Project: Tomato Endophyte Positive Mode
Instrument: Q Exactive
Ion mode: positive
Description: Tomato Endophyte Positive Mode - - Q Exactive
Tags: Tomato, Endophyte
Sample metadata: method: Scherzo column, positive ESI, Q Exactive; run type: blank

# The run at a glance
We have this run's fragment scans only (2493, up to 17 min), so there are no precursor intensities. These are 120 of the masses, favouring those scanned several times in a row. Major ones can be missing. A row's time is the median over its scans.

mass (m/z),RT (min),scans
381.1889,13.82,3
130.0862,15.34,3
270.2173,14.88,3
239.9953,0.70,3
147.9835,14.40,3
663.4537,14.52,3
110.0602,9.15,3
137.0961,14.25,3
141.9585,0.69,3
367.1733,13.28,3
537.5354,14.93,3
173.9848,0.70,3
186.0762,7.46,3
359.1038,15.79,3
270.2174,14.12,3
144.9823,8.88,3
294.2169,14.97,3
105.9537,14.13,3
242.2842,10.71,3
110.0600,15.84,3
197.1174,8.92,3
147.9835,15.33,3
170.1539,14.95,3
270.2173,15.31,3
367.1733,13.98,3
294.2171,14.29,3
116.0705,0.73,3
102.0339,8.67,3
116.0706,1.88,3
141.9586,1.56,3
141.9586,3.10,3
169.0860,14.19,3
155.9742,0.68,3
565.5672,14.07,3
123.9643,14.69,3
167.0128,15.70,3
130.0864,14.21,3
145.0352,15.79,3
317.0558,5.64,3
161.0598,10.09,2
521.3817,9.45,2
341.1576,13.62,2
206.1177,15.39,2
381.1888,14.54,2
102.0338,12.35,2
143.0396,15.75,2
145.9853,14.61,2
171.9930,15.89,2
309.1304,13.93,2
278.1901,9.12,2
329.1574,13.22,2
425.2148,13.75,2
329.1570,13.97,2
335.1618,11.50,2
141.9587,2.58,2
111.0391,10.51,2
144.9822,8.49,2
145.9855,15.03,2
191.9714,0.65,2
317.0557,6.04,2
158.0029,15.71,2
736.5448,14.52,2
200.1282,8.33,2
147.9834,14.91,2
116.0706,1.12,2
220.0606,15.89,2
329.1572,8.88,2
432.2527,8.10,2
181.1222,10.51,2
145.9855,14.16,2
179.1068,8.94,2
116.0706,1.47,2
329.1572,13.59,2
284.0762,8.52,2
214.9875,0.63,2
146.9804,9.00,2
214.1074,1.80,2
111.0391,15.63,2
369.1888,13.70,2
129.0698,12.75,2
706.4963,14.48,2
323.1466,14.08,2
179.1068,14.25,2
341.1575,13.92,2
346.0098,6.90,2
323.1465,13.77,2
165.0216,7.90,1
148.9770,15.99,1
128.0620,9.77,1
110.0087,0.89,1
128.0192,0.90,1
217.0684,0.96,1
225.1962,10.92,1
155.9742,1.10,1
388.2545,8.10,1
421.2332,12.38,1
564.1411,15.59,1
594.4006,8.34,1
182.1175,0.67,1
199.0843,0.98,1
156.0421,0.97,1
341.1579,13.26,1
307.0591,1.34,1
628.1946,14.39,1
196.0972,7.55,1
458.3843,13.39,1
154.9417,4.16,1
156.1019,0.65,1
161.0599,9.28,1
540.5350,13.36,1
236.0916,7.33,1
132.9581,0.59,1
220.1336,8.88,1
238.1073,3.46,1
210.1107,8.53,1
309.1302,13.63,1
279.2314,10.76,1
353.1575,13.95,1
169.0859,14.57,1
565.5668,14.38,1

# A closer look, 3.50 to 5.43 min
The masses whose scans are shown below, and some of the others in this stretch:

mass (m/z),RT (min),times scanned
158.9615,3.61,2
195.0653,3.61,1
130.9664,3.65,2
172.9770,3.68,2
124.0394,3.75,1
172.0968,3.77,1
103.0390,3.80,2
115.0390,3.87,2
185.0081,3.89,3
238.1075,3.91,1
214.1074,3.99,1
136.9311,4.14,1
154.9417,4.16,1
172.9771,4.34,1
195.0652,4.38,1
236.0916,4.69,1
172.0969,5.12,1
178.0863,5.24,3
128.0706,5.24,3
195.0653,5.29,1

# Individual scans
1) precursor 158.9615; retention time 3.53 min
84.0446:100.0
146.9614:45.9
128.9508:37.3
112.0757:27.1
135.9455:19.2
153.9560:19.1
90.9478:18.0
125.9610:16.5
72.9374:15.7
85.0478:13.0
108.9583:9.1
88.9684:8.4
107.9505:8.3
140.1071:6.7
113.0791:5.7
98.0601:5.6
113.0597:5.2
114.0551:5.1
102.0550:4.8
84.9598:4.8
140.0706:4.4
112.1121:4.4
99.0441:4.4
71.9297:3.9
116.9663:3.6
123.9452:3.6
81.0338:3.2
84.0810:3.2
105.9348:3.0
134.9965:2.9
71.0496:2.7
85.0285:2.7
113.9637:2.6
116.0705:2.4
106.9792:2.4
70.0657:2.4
Reads as salt cluster ion.

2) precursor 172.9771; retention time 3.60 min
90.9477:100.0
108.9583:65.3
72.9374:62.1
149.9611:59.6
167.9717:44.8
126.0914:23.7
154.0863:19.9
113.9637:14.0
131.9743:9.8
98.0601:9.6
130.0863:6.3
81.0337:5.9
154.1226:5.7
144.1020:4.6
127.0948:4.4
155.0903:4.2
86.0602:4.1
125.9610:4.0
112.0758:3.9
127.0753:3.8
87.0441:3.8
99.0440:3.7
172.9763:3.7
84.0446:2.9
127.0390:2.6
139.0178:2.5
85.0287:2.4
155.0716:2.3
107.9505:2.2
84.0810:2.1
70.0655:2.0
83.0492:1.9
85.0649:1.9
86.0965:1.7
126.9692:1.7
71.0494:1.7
Reads as inorganic or metal-containing ion.

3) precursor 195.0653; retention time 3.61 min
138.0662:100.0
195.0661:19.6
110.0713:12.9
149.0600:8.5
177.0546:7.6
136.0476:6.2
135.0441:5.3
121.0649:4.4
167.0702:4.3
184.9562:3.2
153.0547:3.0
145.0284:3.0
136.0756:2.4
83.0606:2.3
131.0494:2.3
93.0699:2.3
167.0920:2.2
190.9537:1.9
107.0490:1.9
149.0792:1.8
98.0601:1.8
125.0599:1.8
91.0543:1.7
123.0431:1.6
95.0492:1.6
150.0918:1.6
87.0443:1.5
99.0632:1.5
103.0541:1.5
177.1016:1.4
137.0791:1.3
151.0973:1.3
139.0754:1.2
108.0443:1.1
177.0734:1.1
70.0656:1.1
C10H11O4+; most likely C10H10O4 as [M+H]+. No structure assigned.

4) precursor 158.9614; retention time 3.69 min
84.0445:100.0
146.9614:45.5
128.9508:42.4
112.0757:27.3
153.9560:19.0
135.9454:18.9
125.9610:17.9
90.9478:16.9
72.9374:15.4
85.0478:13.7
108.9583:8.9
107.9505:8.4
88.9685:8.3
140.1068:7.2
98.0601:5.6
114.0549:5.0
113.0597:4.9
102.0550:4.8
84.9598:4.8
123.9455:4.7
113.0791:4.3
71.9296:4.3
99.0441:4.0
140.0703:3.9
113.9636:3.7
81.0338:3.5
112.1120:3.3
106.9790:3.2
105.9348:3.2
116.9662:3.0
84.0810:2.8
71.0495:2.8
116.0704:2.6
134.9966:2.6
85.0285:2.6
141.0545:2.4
Reads as salt cluster ion.

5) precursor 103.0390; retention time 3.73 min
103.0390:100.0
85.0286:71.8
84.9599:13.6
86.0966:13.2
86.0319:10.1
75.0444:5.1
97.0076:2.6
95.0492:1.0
Precursor loses H2O to 85.0286. Low-mass fragments fit 85.0286 C4H5O2+, 75.0444 C3H7O2+.

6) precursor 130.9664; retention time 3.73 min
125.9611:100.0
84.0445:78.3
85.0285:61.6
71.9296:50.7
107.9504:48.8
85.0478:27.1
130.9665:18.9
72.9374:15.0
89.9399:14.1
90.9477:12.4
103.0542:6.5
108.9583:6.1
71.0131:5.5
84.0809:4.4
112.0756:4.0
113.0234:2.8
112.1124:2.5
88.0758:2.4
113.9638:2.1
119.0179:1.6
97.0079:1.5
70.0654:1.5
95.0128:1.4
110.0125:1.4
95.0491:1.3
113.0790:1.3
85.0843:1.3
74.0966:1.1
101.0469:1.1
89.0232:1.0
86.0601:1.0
Reads as iron adduct ion (FeC2H5NO2+).

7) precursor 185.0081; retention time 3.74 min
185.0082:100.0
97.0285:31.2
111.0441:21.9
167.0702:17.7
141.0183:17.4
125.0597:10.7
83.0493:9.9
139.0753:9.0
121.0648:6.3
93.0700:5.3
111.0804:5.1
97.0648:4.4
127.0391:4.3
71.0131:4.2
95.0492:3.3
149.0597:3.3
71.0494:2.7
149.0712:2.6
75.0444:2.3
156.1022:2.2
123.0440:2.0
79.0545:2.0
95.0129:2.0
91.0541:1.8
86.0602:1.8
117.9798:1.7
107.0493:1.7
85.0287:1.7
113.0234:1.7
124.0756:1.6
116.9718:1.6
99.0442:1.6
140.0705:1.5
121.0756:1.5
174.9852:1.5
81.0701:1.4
Likely Chelidonic acid, O=C(O)c1cc(=O)cc(C(=O)O)o1 (C7H4O6, [M+H]+).

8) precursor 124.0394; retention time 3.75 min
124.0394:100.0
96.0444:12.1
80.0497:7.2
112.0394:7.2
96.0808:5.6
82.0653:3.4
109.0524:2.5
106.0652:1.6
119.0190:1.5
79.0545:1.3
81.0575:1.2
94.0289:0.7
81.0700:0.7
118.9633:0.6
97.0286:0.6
Best ion formula, uncertain: C6H6NO2+. Possibly formed in the source.

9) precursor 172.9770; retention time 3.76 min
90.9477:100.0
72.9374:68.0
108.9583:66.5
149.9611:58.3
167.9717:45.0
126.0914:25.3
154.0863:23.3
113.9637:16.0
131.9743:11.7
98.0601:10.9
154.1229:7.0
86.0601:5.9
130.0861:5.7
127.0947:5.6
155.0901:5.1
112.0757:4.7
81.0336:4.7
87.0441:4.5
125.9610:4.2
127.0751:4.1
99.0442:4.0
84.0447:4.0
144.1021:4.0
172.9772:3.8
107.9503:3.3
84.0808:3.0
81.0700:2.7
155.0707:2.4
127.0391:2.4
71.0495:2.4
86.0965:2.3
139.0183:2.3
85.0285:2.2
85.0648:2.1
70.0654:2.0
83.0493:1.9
Reads as inorganic or metal-containing ion.

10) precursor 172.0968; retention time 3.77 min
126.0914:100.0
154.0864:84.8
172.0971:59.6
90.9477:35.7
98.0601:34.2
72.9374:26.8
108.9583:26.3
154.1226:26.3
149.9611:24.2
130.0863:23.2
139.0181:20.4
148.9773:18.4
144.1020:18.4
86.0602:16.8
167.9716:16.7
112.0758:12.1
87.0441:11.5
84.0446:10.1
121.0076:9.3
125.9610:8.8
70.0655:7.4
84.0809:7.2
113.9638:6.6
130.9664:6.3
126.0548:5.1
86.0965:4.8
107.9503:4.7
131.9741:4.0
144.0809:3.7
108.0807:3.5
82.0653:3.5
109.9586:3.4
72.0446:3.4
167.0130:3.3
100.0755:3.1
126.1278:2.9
C8H14NO3+; most likely C8H13NO3 as [M+H]+. No structure assigned.

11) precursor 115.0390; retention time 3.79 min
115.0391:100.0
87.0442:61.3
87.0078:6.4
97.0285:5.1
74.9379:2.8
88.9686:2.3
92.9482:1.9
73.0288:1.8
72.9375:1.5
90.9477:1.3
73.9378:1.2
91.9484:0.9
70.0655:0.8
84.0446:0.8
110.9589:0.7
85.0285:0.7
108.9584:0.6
C5H7O3+; most likely C5H6O3 as [M+H]+. No structure assigned.
Chance of each structure for C5H6O3 [M+H]+:
- 2,3-dihydro-1,4-dioxepin-5-one, O=C1C=COCCO1 (10%)
- 2H-pyran-4,5-diol, OC1=CCOC=C1O (3%)
- none of these (87%)

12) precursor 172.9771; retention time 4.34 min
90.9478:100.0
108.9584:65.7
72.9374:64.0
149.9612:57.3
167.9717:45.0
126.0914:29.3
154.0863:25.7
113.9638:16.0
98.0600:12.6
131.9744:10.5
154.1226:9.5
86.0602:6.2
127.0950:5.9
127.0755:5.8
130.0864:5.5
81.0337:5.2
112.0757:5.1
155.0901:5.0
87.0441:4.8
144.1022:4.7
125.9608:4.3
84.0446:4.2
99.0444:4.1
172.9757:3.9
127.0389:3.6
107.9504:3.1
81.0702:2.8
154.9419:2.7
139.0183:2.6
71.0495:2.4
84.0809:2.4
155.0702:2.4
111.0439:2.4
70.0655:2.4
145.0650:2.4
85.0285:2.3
Reads as inorganic or metal-containing ion.

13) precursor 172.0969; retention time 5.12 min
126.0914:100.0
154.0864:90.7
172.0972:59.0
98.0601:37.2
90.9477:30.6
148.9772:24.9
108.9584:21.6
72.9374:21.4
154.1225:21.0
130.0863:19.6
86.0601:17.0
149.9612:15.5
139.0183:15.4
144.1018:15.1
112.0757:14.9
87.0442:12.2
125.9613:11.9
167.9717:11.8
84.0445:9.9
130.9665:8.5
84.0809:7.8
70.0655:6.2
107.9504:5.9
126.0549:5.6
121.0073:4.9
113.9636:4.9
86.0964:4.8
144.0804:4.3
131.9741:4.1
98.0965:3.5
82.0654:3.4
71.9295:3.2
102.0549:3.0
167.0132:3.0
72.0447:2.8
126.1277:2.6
C8H14NO3+; most likely C8H13NO3 as [M+H]+. No structure assigned.

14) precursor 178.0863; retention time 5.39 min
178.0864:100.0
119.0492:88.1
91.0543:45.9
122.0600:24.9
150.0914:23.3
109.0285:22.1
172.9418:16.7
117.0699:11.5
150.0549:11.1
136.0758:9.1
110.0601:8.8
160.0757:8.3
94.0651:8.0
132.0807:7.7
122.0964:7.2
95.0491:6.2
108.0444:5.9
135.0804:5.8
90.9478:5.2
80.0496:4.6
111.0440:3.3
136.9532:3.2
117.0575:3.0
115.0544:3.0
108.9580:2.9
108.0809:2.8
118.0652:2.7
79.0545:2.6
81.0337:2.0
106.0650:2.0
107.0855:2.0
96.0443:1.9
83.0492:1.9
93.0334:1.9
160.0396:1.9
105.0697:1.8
Composition C10H12NO2+; not identified further.

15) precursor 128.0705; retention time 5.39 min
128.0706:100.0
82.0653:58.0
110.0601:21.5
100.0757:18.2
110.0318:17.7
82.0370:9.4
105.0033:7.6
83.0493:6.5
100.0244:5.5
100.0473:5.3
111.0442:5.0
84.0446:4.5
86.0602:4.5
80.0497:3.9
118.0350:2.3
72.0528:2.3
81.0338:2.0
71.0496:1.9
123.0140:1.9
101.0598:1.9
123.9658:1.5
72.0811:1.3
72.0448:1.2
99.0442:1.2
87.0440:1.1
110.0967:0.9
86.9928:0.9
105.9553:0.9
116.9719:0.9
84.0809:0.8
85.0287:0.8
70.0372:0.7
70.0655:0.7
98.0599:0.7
Composition C6H10NO2+; not identified further.

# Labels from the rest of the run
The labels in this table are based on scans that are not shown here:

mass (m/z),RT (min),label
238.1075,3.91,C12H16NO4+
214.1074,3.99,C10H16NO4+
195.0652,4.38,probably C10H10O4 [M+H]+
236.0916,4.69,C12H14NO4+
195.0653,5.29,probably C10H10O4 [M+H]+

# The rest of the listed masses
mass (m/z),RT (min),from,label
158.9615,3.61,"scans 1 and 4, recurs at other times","probably a salt cluster ion (perhaps background, or a peak's tail)"
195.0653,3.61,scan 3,probably C10H10O4 [M+H]+
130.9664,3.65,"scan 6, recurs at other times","probably an iron adduct ion (perhaps background, or a peak's tail)"
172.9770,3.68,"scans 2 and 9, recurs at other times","probably an inorganic or metal-containing ion (perhaps background, or a peak's tail)"
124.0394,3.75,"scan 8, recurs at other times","tentatively C6H6NO2+ (perhaps background, or a peak's tail)"
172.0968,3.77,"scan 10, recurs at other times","probably C8H13NO3 [M+H]+ (perhaps background, or a peak's tail)"
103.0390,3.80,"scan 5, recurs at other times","unassigned (perhaps background, or a peak's tail)"
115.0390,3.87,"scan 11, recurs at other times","probably C5H6O3 [M+H]+ (perhaps background, or a peak's tail)"
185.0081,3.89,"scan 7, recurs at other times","likely Chelidonic acid, C7H4O6 [M+H]+ (perhaps background, or a peak's tail)"
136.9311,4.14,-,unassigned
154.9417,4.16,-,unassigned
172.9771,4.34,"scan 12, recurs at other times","probably an inorganic or metal-containing ion (perhaps background, or a peak's tail)"
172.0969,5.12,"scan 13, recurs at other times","probably C8H13NO3 [M+H]+ (perhaps background, or a peak's tail)"
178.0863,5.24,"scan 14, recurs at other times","C10H12NO2+ (perhaps background, or a peak's tail)"
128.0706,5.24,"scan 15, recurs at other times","C6H10NO2+ (perhaps background, or a peak's tail)"